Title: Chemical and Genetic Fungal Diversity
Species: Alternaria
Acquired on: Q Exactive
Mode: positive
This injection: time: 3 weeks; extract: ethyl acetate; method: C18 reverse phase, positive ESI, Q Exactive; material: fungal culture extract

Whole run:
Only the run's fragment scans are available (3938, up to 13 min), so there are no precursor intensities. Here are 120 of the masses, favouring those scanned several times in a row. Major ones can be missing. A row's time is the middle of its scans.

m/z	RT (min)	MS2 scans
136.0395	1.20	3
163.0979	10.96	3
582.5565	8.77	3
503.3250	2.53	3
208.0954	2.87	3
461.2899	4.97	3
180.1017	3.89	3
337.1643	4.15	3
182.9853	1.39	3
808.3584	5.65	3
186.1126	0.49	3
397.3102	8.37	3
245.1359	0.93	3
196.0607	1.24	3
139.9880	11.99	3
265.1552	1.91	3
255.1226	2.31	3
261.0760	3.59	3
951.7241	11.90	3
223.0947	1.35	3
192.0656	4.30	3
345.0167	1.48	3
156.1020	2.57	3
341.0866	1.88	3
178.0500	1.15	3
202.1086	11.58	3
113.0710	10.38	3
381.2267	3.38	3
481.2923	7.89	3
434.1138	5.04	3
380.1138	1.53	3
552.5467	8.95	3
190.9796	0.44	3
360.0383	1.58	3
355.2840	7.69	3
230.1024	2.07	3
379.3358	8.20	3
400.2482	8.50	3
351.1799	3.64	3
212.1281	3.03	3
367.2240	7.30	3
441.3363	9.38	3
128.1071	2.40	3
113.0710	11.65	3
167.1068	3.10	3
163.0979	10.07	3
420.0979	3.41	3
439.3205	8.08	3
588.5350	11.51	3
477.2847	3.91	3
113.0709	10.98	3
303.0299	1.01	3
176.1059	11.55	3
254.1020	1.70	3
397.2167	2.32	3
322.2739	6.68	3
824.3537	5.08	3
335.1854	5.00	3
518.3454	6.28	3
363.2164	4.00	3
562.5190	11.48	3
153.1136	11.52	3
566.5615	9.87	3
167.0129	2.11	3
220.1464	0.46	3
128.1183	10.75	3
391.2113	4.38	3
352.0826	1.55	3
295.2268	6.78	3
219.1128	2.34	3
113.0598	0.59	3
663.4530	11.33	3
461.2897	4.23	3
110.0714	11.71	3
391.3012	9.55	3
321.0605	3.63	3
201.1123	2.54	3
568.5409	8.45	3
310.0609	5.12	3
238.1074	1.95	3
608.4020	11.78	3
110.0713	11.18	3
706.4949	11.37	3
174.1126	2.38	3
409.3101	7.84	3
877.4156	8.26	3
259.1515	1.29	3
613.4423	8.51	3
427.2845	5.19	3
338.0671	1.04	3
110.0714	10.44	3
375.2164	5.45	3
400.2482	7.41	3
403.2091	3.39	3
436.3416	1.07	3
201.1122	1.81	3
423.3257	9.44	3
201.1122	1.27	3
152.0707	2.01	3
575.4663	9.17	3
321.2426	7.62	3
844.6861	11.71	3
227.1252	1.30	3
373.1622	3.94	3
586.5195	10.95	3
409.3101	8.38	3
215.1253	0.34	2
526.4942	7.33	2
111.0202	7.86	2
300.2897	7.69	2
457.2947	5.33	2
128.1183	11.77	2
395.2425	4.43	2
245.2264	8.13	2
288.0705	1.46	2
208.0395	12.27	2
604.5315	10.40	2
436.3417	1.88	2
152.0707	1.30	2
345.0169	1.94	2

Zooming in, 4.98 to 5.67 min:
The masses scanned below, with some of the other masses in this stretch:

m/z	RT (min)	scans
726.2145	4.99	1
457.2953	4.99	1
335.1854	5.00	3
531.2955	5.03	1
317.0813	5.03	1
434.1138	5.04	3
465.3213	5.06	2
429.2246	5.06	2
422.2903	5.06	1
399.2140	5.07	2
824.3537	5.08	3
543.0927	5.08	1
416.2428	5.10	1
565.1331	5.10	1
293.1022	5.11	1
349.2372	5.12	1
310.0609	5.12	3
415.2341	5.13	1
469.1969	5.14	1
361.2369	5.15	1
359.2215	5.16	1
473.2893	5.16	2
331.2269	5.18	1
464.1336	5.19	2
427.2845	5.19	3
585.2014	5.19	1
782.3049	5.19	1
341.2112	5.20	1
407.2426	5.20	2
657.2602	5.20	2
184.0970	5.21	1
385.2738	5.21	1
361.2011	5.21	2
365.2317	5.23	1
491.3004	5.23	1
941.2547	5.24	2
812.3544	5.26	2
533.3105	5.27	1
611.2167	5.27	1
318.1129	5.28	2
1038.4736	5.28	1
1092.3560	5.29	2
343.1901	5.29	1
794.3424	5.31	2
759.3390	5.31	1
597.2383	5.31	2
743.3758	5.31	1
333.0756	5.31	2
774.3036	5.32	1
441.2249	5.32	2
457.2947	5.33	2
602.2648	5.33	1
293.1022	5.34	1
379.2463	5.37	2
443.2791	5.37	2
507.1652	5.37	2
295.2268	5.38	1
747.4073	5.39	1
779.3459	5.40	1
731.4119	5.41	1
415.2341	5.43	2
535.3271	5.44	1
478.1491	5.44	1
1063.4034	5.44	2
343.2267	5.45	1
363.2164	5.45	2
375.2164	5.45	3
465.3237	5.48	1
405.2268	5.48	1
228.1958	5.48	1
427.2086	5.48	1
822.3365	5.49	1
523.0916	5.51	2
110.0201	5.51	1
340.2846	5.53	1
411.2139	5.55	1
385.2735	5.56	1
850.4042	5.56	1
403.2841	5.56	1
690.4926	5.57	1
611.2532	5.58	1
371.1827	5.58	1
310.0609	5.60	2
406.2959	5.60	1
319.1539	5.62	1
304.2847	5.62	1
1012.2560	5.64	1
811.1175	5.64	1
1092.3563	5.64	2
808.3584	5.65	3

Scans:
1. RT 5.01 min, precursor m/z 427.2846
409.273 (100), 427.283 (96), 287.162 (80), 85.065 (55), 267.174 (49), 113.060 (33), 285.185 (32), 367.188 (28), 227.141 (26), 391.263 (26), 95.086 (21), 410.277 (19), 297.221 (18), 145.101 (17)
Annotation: The ion is C27H39O4+. (p = 0.99).
Peaks:
  85.065 C5H9O+
  95.086 C7H11+
  113.060 C6H9O2+
  145.101 C11H13+
  267.174 C19H23O+
  285.185 C19H25O2+
  297.221 C21H29O+
  391.263 C27H35O2+ (2 H2O lost)
  409.273 C27H37O3+ (H2O lost)
  427.283 C27H39O4+ precursor

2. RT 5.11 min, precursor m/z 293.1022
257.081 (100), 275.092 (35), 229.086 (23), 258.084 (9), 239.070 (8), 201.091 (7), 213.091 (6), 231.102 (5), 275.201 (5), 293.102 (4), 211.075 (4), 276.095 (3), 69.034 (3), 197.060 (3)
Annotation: Tentative: Altenuene (C15H16O6, [M+H]+), COc1cc(O)c2c(c1)C1=CC(O)C(O)CC1(C)OC2=O, or a close isomer. Class: Organoheterocyclic compounds > Benzopyrans.
Peaks:
  69.034 C4H5O+
  197.060 C13H9O2+
  201.091 C13H13O2+ (C2H4O4 lost)
  211.075 C14H11O2+
  213.091 C14H13O2+ (CH4O4 lost)
  229.086 C14H13O3+ (CH2O2 + H2O lost)
  231.102 C14H15O3+ (CH2O3 lost)
  239.070 C15H11O3+ (3 H2O lost)
  257.081 C15H13O4+ (2 H2O lost)
  275.092 C15H15O5+ (H2O lost)
  293.102 C15H17O6+ precursor

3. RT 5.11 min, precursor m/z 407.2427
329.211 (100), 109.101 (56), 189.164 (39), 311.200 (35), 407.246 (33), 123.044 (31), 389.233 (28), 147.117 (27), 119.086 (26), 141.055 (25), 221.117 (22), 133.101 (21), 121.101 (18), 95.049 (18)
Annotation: Likely formula C23H34O6 ([M+H]+, ion C23H35O6+). (p = 0.95). Class: Prenol lipids.
Peaks:
  95.049 C6H7O+
  109.101 C8H13+
  119.086 C9H11+
  123.044 C7H7O2+
  133.101 C10H13+
  141.055 C7H9O3+
  147.117 C11H15+
  189.164 C14H21+
  221.117 C13H17O3+
  311.200 C21H27O2+
  329.211 C21H29O3+ (C2H6O3 lost)
  389.233 C23H33O5+ (H2O lost)
  407.246 C23H35O6+ precursor

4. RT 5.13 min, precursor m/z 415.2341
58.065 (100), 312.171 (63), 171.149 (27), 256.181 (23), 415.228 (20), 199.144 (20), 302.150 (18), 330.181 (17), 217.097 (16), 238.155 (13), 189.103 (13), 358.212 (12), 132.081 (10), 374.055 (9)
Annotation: Formula C22H30N4O4, ion [M+H]+. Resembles Tentoxin (CC(C)CC1NC(=O)C(C)N(C)C(=O)CNC(=O)C(=Cc2ccccc2)N(C)C1=O) but not peak for peak; possibly an isomer. Class: Organic acids and derivatives > Carboxylic acids and derivatives.
Peaks:
  58.065 C3H8N+
  132.081 C9H10N+
  171.149 C9H19N2O+
  189.103 C11H13N2O+
  199.144 C10H19N2O2+
  217.097 C12H13N2O2+
  238.155 C12H20N3O2+
  256.181 C16H22N3+
  302.150 C16H20N3O3+
  312.171 C18H22N3O2+
  330.181 C18H24N3O3+ (C4H7NO lost)
  358.212 C20H28N3O3+ (C2H3NO lost)

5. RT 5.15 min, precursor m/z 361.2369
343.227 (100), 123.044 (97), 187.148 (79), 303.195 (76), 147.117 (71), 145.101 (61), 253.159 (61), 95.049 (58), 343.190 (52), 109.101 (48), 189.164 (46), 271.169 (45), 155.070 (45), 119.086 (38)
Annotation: The ion is C22H33O4+. (p = 1.00). Class: Prenol lipids.
Peaks:
  95.049 C6H7O+
  109.101 C8H13+
  119.086 C9H11+
  123.044 C7H7O2+
  145.101 C11H13+
  147.117 C11H15+
  155.070 C8H11O3+
  187.148 C14H19+
  189.164 C14H21+
  271.169 C18H23O2+ (C4H10O2 lost)
  303.195 C19H27O3+ (C3H6O lost)
  343.227 C22H31O3+ (H2O lost)

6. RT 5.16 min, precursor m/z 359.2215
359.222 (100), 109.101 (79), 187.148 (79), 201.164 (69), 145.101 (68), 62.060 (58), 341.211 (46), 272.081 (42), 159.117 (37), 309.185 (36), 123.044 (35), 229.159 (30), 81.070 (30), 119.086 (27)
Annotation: The ion is C22H31O4+. (p = 1.00). Class: Prenol lipids.
Peaks:
  81.070 C6H9+
  109.101 C8H13+
  119.086 C9H11+
  123.044 C7H7O2+
  145.101 C11H13+
  159.117 C12H15+
  187.148 C14H19+
  201.164 C15H21+
  229.159 C16H21O+
  309.185 C21H25O2+
  341.211 C22H29O3+ (H2O lost)
  359.222 C22H31O4+ precursor

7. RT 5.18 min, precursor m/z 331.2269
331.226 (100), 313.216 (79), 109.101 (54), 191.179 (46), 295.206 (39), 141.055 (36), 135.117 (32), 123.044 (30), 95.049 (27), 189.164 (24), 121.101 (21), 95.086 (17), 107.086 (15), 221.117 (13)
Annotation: The ion is C21H31O3+. (p = 1.00). Class: Prenol lipids.
Peaks:
  95.049 C6H7O+
  95.086 C7H11+
  107.086 C8H11+
  109.101 C8H13+
  123.044 C7H7O2+
  135.117 C10H15+
  141.055 C7H9O3+
  189.164 C14H21+
  191.179 C14H23+
  221.117 C13H17O3+
  295.206 C21H27O+ (2 H2O lost)
  313.216 C21H29O2+ (H2O lost)
  331.226 C21H31O3+ precursor

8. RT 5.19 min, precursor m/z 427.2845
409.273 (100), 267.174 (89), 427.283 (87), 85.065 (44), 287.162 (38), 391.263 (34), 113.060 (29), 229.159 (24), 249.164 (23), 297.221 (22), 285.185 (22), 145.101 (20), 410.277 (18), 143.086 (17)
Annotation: The ion is C27H39O4+. (p = 0.99). Class: Steroids and steroid derivatives.
Peaks:
  85.065 C5H9O+
  113.060 C6H9O2+
  143.086 C11H11+
  145.101 C11H13+
  229.159 C16H21O+
  249.164 C19H21+
  267.174 C19H23O+
  285.185 C19H25O2+
  297.221 C21H29O+
  391.263 C27H35O2+ (2 H2O lost)
  409.273 C27H37O3+ (H2O lost)
  427.283 C27H39O4+ precursor

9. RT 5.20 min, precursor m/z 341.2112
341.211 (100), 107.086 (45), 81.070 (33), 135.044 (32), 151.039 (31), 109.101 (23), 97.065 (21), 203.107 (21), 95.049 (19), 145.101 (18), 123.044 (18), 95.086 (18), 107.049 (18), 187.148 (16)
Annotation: The ion is C22H29O3+. (p = 1.00).
Peaks:
  81.070 C6H9+
  95.049 C6H7O+
  95.086 C7H11+
  97.065 C6H9O+
  107.049 C7H7O+
  107.086 C8H11+
  109.101 C8H13+
  123.044 C7H7O2+
  135.044 C8H7O2+
  145.101 C11H13+
  151.039 C8H7O3+
  187.148 C14H19+
  203.107 C13H15O2+
  341.211 C22H29O3+ precursor

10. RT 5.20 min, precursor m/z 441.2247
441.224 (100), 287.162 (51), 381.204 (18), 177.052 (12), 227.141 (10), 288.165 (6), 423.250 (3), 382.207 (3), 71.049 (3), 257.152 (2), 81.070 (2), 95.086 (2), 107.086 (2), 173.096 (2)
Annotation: Likely formula C24H34O6 ([M+Na]+, ion C24H34NaO6+). (p = 0.99).
Peaks:
  71.049 C4H7O+
  81.070 C6H9+
  177.052 C8H10NaO3+
  227.141 C14H20NaO+
  257.152 C15H22NaO2+
  287.162 C16H24NaO3+
  381.204 C22H30NaO4+ (C2H4O2 lost)
  441.224 C24H34NaO6+ precursor

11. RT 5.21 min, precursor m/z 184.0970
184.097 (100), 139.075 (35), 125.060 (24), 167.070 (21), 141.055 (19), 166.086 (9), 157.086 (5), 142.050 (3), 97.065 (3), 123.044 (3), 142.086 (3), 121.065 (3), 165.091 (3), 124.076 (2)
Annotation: Likely formula C9H13NO3 ([M+H]+, ion C9H14NO3+). (p = 0.91).
Peaks:
  97.065 C6H9O+ (C3H5NO2 lost)
  121.065 C8H9O+ (CH5NO2 lost)
  123.044 C7H7O2+ (C2H7NO lost)
  124.076 C7H10NO+ (C2H4O2 lost)
  125.060 C7H9O2+ (C2H5NO lost)
  139.075 C8H11O2+ (CH3NO lost)
  141.055 C7H9O3+ (C2H5N lost)
  142.050 C6H8NO3+ (C3H6 lost)
  142.086 C7H12NO2+ (C2H2O lost)
  157.086 C8H13O3+ (HCN lost)
  166.086 C9H12NO2+ (H2O lost)
  167.070 C9H11O3+ (NH3 lost)
  184.097 C9H14NO3+ precursor
Candidates for C9H13NO3 [M+H]+, with the chance of each:
  3-Aipta, CC(=O)C1=C(O)C(C(C)C)NC1=O 0.15
  something else 0.85

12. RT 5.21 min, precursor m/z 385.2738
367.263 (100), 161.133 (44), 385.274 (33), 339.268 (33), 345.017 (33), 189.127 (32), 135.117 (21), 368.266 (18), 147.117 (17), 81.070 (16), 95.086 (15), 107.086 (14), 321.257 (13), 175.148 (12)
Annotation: The ion is C25H37O3+. (p = 1.00). Class: Steroids and steroid derivatives.
Peaks:
  81.070 C6H9+
  95.086 C7H11+
  107.086 C8H11+
  135.117 C10H15+
  147.117 C11H15+
  161.133 C12H17+
  175.148 C13H19+
  189.127 C13H17O+
  321.257 C24H33+ (CH2O2 + H2O lost)
  339.268 C24H35O+ (CH2O2 lost)
  367.263 C25H35O2+ (H2O lost)
  385.274 C25H37O3+ precursor

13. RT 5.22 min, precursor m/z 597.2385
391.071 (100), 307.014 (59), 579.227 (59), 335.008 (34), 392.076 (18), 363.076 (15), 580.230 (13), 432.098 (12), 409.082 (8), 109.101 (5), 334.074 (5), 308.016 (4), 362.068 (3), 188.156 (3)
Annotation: Level 4: C28H30F2N8O5 | [M+H]+.
Peaks:
  109.101 C8H13+
  579.227 C28H29F2N8O4+ (H2O lost)

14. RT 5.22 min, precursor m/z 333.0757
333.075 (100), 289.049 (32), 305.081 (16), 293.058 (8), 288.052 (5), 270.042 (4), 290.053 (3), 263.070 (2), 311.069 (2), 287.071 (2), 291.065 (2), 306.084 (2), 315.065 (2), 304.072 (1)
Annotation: The ion is C20H13O5+. (p = 0.99).
Peaks:
  263.070 C17H11O3+ (C3H2O2 lost)
  287.071 C19H11O3+ (CH2O2 lost)
  291.065 C18H11O4+ (C2H2O lost)
  305.081 C19H13O4+ (CO lost)
  315.065 C20H11O4+ (H2O lost)
  333.075 C20H13O5+ precursor
Candidates for C20H12O5 [M+H]+, with the chance of each:
  O=C1CCC(O)=c2c1c(O)cc1c3ccc(O)c4c3-c(ccc4=O)c21 0.22
  1,4,9-trihydroxy-1,2-dihydroperylene-3,10-dione, O=c1ccc2c3c(c4ccc(O)c5c(=O)ccc2c45)C(O)CC(O)=c13 0.20
  Halenaquinone, CC12CCC(=O)c3coc(c31)C(=O)c1cc3c(cc12)C(=O)C=CC3=O 0.07
  something else 0.51

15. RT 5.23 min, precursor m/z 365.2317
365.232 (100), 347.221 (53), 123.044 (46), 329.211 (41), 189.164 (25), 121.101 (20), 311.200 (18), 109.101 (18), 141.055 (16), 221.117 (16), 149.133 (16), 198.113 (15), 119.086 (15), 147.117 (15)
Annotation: The ion is C21H33O5+. (p = 1.00).
Peaks:
  109.101 C8H13+
  119.086 C9H11+
  123.044 C7H7O2+
  141.055 C7H9O3+
  147.117 C11H15+
  149.133 C11H17+
  189.164 C14H21+
  221.117 C13H17O3+
  311.200 C21H27O2+ (3 H2O lost)
  329.211 C21H29O3+ (2 H2O lost)
  347.221 C21H31O4+ (H2O lost)
  365.232 C21H33O5+ precursor

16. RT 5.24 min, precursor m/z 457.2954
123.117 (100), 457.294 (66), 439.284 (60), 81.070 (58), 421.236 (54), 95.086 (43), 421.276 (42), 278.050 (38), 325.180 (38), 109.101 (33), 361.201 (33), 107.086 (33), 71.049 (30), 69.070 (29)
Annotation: Best ion formula, uncertain: C28H41O5+. (p = 0.78).
Peaks:
  69.070 C5H9+
  71.049 C4H7O+
  81.070 C6H9+
  95.086 C7H11+
  107.086 C8H11+
  109.101 C8H13+
  123.117 C9H15+
  325.180 C21H25O3+
  361.201 C21H29O5+ (C7H12 lost)
  439.284 C28H39O4+ (H2O lost)
  457.294 C28H41O5+ precursor

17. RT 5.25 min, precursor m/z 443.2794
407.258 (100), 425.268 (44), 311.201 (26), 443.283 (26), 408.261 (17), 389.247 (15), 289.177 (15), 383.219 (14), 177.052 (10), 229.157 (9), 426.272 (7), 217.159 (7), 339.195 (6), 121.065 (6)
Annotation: The ion is C27H39O5+. (p = 1.00).
Peaks:
  121.065 C8H9O+
  217.159 C15H21O+
  311.201 C21H27O2+
  339.195 C22H27O3+
  389.247 C27H33O2+ (3 H2O lost)
  407.258 C27H35O3+ (2 H2O lost)
  425.268 C27H37O4+ (H2O lost)
  443.283 C27H39O5+ precursor

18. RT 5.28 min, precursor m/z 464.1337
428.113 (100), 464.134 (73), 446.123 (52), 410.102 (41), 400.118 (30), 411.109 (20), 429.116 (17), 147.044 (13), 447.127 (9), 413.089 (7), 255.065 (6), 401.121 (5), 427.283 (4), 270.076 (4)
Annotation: The ion is C25H22NO8+. (p = 0.99).
Peaks:
  147.044 C9H7O2+
  255.065 C15H11O4+
  270.076 C15H12NO4+
  400.118 C24H18NO5+ (CH2O2 + H2O lost)
  410.102 C25H16NO5+ (3 H2O lost)
  411.109 C22H19O8+ (C3H3N lost)
  428.113 C25H18NO6+ (2 H2O lost)
  446.123 C25H20NO7+ (H2O lost)
  464.134 C25H22NO8+ precursor

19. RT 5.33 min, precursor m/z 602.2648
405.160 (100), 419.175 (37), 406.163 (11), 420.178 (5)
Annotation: Unknown.

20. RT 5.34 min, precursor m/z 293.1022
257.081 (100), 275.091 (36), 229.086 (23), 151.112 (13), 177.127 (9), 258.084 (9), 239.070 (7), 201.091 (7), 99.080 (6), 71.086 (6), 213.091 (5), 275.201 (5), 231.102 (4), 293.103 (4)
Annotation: Level 3: C15H16O6 | [M+H]+ | Altenuene or isomer | COc1cc(O)c2c(c1)C1=CC(O)C(O)CC1(C)OC2=O. Belongs to Benzopyrans.
Peaks:
  201.091 C13H13O2+ (C2H4O4 lost)
  213.091 C14H13O2+ (CH4O4 lost)
  229.086 C14H13O3+ (CH2O2 + H2O lost)
  231.102 C14H15O3+ (CH2O3 lost)
  239.070 C15H11O3+ (3 H2O lost)
  257.081 C15H13O4+ (2 H2O lost)
  275.091 C15H15O5+ (H2O lost)
  293.103 C15H17O6+ precursor

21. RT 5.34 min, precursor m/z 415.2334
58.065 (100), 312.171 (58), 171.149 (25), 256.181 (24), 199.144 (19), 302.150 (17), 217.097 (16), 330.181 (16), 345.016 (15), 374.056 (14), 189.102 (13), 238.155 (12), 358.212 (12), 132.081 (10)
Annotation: Tentative: Tentoxin (C22H30N4O4, [M+H]+), CC(C)CC1NC(=O)C(C)N(C)C(=O)CNC(=O)C(=Cc2ccccc2)N(C)C1=O, or a close isomer.
Peaks:
  58.065 C3H8N+
  132.081 C9H10N+
  171.149 C9H19N2O+
  189.102 C11H13N2O+
  199.144 C10H19N2O2+
  217.097 C12H13N2O2+
  238.155 C12H20N3O2+
  256.181 C16H22N3+
  302.150 C16H20N3O3+
  312.171 C18H22N3O2+
  330.181 C18H24N3O3+ (C4H7NO lost)
  358.212 C20H28N3O3+ (C2H3NO lost)

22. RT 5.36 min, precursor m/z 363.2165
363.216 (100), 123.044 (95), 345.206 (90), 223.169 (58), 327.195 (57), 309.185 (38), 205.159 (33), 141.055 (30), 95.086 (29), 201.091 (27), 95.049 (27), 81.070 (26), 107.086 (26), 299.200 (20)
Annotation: Likely formula C21H30O5 ([M+H]+, ion C21H31O5+). (p = 0.97).
Peaks:
  81.070 C6H9+
  95.049 C6H7O+
  95.086 C7H11+
  107.086 C8H11+
  123.044 C7H7O2+
  141.055 C7H9O3+
  201.091 C13H13O2+
  205.159 C14H21O+
  223.169 C14H23O2+
  299.200 C20H27O2+ (CH2O2 + H2O lost)
  309.185 C21H25O2+ (3 H2O lost)
  327.195 C21H27O3+ (2 H2O lost)
  345.206 C21H29O4+ (H2O lost)
  363.216 C21H31O5+ precursor
Candidates for C21H30O5 [M+H]+, with the chance of each:
  Tricycloalternarene K, CC(CCCC(C)C1=CCC2(C)OC3=C(CC12)C(=O)CCC3O)C(=O)O 0.08
  CC(CCCC(C)C1=CCC2(C)OC3=C(CC12)C(=O)C(O)CC3)C(=O)O 0.04
  CC(C=O)=CCCC(C)C1=CCC(C)(O)C1CC1=C(O)CCC(O)C1=O 0.03
  something else 0.85

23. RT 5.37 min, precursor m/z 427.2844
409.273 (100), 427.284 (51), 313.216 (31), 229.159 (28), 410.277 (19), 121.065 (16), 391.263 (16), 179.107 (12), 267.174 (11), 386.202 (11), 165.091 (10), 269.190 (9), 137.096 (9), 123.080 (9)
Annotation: The ion is C27H39O4+. (p = 1.00).
Peaks:
  121.065 C8H9O+
  123.080 C8H11O+
  137.096 C9H13O+
  165.091 C10H13O2+
  179.107 C11H15O2+
  229.159 C16H21O+
  267.174 C19H23O+
  269.190 C19H25O+
  313.216 C21H29O2+
  391.263 C27H35O2+ (2 H2O lost)
  409.273 C27H37O3+ (H2O lost)
  427.284 C27H39O4+ precursor

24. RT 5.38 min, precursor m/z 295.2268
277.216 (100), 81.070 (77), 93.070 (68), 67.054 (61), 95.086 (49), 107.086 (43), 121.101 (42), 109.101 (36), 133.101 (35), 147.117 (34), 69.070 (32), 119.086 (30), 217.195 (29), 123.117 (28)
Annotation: The ion is C18H31O3+. (p = 1.00).
Peaks:
  67.054 C5H7+
  69.070 C5H9+
  81.070 C6H9+
  93.070 C7H9+
  95.086 C7H11+
  107.086 C8H11+
  109.101 C8H13+
  119.086 C9H11+
  123.117 C9H15+
  133.101 C10H13+
  147.117 C11H15+
  217.195 C16H25+ (C2H6O3 lost)
  277.216 C18H29O2+ (H2O lost)

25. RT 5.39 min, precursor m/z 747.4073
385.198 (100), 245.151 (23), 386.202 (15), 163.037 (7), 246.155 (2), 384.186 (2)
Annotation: Comes out with scan 22, and together they fit one molecule, C21H30O5, as [M+H]+ there and [2M+Na]+ here. So this ion is probably C42H60NaO10+.
Peaks:
  163.037 C7H8NaO3+
  245.151 C14H22NaO2+
  385.198 C21H30NaO5+

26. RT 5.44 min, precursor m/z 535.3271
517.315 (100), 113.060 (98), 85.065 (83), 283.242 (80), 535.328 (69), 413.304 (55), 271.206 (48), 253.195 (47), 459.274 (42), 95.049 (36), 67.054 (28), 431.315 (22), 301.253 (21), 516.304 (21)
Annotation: The ion is C30H47O8+. (p = 0.99). Class: Steroids and steroid derivatives.
Peaks:
  67.054 C5H7+
  85.065 C5H9O+
  95.049 C6H7O+
  113.060 C6H9O2+
  253.195 C19H25+
  271.206 C19H27O+
  283.242 C21H31+
  301.253 C21H33O+
  413.304 C27H41O3+
  431.315 C27H43O4+
  459.274 C27H39O6+ (C3H8O2 lost)
  517.315 C30H45O7+ (H2O lost)
  535.328 C30H47O8+ precursor

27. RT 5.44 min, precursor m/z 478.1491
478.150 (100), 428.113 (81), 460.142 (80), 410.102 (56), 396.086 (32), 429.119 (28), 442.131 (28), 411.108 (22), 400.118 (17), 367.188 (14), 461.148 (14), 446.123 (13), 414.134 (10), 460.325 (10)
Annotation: Likely formula C26H23NO8 ([M+H]+, ion C26H24NO8+). (p = 0.96).
Peaks:
  396.086 C24H14NO5+
  400.118 C24H18NO5+ (C2H6O3 lost)
  410.102 C25H16NO5+
  414.134 C25H20NO5+ (CH2O2 + H2O lost)
  428.113 C25H18NO6+
  446.123 C25H20NO7+ (CH4O lost)
  478.150 C26H24NO8+ precursor

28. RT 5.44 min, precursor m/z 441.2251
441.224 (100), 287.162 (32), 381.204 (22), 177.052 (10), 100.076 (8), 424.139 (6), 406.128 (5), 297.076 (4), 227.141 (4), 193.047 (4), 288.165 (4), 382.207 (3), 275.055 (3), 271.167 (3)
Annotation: Likely formula C24H34O6 ([M+Na]+, ion C24H34NaO6+). (p = 0.97).
Peaks:
  177.052 C8H10NaO3+
  193.047 C8H10NaO4+
  227.141 C14H20NaO+
  271.167 C16H24NaO2+
  287.162 C16H24NaO3+
  381.204 C22H30NaO4+ (C2H4O2 lost)
  441.224 C24H34NaO6+ precursor

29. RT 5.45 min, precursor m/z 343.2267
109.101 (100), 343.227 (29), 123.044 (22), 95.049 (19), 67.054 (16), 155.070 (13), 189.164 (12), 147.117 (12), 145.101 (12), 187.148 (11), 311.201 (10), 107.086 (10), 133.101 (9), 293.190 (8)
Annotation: The ion is C22H31O3+. (p = 1.00).
Peaks:
  67.054 C5H7+
  95.049 C6H7O+
  107.086 C8H11+
  109.101 C8H13+
  123.044 C7H7O2+
  133.101 C10H13+
  145.101 C11H13+
  147.117 C11H15+
  155.070 C8H11O3+
  187.148 C14H19+
  189.164 C14H21+
  293.190 C21H25O+
  311.201 C21H27O2+ (CH4O lost)
  343.227 C22H31O3+ precursor

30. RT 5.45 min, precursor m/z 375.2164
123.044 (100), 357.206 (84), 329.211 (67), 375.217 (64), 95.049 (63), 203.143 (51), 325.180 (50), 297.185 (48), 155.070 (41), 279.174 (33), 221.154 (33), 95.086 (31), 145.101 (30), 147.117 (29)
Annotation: The ion is C22H31O5+. (p = 1.00).
Peaks:
  95.049 C6H7O+
  95.086 C7H11+
  123.044 C7H7O2+
  145.101 C11H13+
  147.117 C11H15+
  155.070 C8H11O3+
  203.143 C14H19O+
  221.154 C14H21O2+
  279.174 C20H23O+
  297.185 C20H25O2+ (C2H6O3 lost)
  325.180 C21H25O3+
  329.211 C21H29O3+ (CH2O2 lost)
  357.206 C22H29O4+ (H2O lost)
  375.217 C22H31O5+ precursor

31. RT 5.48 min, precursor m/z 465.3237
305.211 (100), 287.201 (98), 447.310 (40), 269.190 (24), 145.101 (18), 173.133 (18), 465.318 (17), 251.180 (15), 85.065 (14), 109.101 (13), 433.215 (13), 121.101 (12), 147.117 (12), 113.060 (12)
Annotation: Likely formula C27H44O6 ([M+H]+, ion C27H45O6+). (p = 0.97). Class: Steroids and steroid derivatives.
Peaks:
  85.065 C5H9O+
  109.101 C8H13+
  113.060 C6H9O2+
  145.101 C11H13+
  147.117 C11H15+
  173.133 C13H17+
  251.180 C19H23+
  287.201 C19H27O2+
  305.211 C19H29O3+
  447.310 C27H43O5+ (H2O lost)
  465.318 C27H45O6+ precursor

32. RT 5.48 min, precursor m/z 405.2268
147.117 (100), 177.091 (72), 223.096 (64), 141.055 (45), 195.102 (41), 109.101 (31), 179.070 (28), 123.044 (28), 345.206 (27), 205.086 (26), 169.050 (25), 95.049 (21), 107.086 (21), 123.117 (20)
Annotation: Likely formula C23H32O6 ([M+H]+, ion C23H33O6+). (p = 0.93).
Peaks:
  95.049 C6H7O+
  107.086 C8H11+
  109.101 C8H13+
  123.044 C7H7O2+
  123.117 C9H15+
  141.055 C7H9O3+
  147.117 C11H15+
  169.050 C8H9O4+
  177.091 C11H13O2+
  179.070 C10H11O3+
  195.102 C11H15O3+
  205.086 C12H13O3+
  223.096 C12H15O4+
  345.206 C21H29O4+ (C2H4O2 lost)

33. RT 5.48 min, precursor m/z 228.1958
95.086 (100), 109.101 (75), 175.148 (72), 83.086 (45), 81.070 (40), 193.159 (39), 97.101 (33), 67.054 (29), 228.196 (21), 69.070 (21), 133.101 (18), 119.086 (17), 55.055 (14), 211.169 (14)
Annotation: The ion is C13H26NO2+. (p = 1.00). Class: Fatty Acyls.
Peaks:
  55.055 C4H7+
  67.054 C5H7+
  69.070 C5H9+
  81.070 C6H9+
  83.086 C6H11+
  95.086 C7H11+
  97.101 C7H13+
  109.101 C8H13+
  119.086 C9H11+
  133.101 C10H13+
  175.148 C13H19+ (2 H2O + NH3 lost)
  193.159 C13H21O+ (H2O + NH3 lost)
  211.169 C13H23O2+ (NH3 lost)
  228.196 C13H26NO2+ precursor

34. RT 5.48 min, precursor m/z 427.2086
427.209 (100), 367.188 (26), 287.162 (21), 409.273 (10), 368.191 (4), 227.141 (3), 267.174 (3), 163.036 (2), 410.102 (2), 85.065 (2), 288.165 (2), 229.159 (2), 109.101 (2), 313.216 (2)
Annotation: Comes out with scan 32, and together they fit one molecule, C23H32O6, as [M+H]+ there and [M+Na]+ here. Likely CC(=O)OC1CC(=O)C2(C)C3CC4=C(OC(C)CC4=O)OC3(C)CCC2C1(C)C or a close isomer (C23H32O6, [M+Na]+). (p = 0.75).
Peaks:
  85.065 C5H9O+
  109.101 C8H13+
  163.036 C7H8NaO3+
  227.141 C14H20NaO+
  229.159 C16H21O+
  267.174 C19H23O+
  287.162 C16H24NaO3+
  313.216 C21H29O2+
  367.188 C21H28NaO4+ (C2H4O2 lost)
  427.209 C23H32NaO6+ precursor
Candidates for C23H32O6 [M+Na]+, with the chance of each:
  CC(=O)OC1CC(=O)C2(C)C3CC4=C(OC(C)CC4=O)OC3(C)CCC2C1(C)C 0.11
  something else 0.89

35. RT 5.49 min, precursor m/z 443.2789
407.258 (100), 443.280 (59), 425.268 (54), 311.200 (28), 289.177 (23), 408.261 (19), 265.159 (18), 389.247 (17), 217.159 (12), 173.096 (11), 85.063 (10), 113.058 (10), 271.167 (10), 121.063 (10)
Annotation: The ion is C27H39O5+. (p = 1.00).
Peaks:
  173.096 C12H13O+
  217.159 C15H21O+
  265.159 C19H21O+
  311.200 C21H27O2+
  389.247 C27H33O2+ (3 H2O lost)
  407.258 C27H35O3+ (2 H2O lost)
  425.268 C27H37O4+ (H2O lost)
  443.280 C27H39O5+ precursor

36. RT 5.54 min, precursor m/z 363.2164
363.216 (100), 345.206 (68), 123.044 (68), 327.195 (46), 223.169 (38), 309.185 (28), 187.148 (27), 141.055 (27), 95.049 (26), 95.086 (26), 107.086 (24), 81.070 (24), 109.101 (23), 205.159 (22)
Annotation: The ion is C21H31O5+. (p = 1.00). Class: Prenol lipids.
Peaks:
  81.070 C6H9+
  95.049 C6H7O+
  95.086 C7H11+
  107.086 C8H11+
  109.101 C8H13+
  123.044 C7H7O2+
  141.055 C7H9O3+
  187.148 C14H19+
  205.159 C14H21O+
  223.169 C14H23O2+
  309.185 C21H25O2+ (3 H2O lost)
  327.195 C21H27O3+ (2 H2O lost)
  345.206 C21H29O4+ (H2O lost)
  363.216 C21H31O5+ precursor

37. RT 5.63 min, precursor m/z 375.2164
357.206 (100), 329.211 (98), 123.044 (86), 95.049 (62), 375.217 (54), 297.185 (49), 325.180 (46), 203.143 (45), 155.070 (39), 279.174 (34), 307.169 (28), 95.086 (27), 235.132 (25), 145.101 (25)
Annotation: The ion is C22H31O5+. (p = 1.00). Class: Prenol lipids.
Peaks:
  95.049 C6H7O+
  95.086 C7H11+
  123.044 C7H7O2+
  145.101 C11H13+
  155.070 C8H11O3+
  203.143 C14H19O+
  235.132 C14H19O3+
  279.174 C20H23O+
  297.185 C20H25O2+ (C2H6O3 lost)
  307.169 C21H23O2+
  325.180 C21H25O3+
  329.211 C21H29O3+ (CH2O2 lost)
  357.206 C22H29O4+ (H2O lost)
  375.217 C22H31O5+ precursor

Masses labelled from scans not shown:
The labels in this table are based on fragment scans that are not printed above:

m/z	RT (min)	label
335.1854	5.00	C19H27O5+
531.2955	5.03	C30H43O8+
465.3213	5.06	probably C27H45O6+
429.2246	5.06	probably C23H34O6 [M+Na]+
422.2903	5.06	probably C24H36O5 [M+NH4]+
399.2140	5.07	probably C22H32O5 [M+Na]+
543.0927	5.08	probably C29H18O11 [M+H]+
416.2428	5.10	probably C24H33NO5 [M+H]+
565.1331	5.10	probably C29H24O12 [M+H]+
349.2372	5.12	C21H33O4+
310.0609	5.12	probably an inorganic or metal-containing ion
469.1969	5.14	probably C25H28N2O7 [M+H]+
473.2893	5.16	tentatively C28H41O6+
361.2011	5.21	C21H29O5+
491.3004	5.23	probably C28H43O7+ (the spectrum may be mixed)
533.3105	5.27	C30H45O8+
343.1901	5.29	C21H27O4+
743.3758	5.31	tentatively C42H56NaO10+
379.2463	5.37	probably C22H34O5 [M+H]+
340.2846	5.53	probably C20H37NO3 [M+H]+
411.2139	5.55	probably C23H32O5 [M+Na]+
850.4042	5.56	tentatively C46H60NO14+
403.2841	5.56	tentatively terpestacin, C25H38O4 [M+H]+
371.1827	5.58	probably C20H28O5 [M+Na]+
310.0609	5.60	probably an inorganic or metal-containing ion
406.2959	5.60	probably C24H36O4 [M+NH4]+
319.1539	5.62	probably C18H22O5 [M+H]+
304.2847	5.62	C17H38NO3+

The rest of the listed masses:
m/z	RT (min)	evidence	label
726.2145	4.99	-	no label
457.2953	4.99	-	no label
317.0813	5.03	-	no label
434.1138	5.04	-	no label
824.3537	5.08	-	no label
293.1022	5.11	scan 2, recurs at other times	tentatively Altenuene or an isomer, C15H16O6 [M+H]+ (perhaps background, or a peak's tail)
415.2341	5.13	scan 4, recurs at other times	tentatively Tentoxin or an isomer, C22H30N4O4 [M+H]+ (perhaps background, or a peak's tail)
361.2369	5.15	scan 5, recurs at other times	C22H33O4+ (perhaps background, or a peak's tail)
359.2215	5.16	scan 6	C22H31O4+
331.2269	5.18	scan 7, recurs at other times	C21H31O3+ (perhaps background, or a peak's tail)
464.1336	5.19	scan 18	C25H22NO8+
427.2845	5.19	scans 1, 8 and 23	C27H39O4+
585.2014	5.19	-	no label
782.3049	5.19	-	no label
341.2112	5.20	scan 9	C22H29O3+
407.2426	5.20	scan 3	probably C23H34O6 [M+H]+
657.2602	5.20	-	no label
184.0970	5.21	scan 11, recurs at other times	probably C9H13NO3 [M+H]+ (perhaps background, or a peak's tail)
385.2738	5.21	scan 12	C25H37O3+
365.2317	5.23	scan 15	C21H33O5+
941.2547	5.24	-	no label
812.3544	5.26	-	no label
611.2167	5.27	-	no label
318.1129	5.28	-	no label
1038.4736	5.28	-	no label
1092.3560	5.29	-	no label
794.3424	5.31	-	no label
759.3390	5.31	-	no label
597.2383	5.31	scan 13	probably C28H30F2N8O5 [M+H]+
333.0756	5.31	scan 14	C20H13O5+
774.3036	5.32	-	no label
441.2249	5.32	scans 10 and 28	probably C24H34O6 [M+Na]+
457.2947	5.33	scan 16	tentatively C28H41O5+
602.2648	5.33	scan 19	no label
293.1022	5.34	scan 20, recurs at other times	tentatively Altenuene or an isomer, C15H16O6 [M+H]+ (perhaps background, or a peak's tail)
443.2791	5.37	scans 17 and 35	C27H39O5+
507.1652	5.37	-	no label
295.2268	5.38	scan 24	C18H31O3+
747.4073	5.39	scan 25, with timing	probably [2M+Na]+ of the molecule that gives 363.2164 (C21H30O5)
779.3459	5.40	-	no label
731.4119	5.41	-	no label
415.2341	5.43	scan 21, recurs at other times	tentatively Tentoxin or an isomer, C22H30N4O4 [M+H]+ (perhaps background, or a peak's tail)
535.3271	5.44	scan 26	C30H47O8+
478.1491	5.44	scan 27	probably C26H23NO8 [M+H]+
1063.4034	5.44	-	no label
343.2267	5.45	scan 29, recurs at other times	C22H31O3+ (perhaps background, or a peak's tail)
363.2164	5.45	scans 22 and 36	probably C21H30O5 [M+H]+
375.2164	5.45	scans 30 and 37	C22H31O5+
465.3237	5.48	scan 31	probably C27H44O6 [M+H]+
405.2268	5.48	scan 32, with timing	probably [M+H]+ of the molecule that gives 427.2086 (C23H32O6)
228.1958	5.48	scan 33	C13H26NO2+
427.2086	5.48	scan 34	likely CC(=O)OC1CC(=O)C2(C)C3CC4=C(OC(C)CC4=O)OC3(C)CCC2C1(C)C or an isomer, C23H32O6 [M+Na]+
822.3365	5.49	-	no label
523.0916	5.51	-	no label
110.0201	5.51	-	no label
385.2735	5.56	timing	probably [M+H-H2O]+ of the molecule that gives 403.2841 (tentatively terpestacin)
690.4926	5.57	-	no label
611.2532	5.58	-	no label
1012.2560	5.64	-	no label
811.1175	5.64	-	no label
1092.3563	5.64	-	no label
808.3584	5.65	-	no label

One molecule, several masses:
- At 5.45 min, 2 masses probably come from one molecule, C21H30O5: 363.2164 [M+H]+ and 747.4073 [2M+Na]+.
- At 5.48 min, 2 masses probably come from one molecule, likely CC(=O)OC1CC(=O)C2(C)C3CC4=C(OC(C)CC4=O)OC3(C)CCC2C1(C)C or an isomer (C23H32O6): 427.2086 [M+Na]+ and 405.2268 [M+H]+.
- At 5.56 min, 2 masses probably come from one molecule, tentatively terpestacin (C25H38O4): 403.2841 [M+H]+ and 385.2735 [M+H-H2O]+.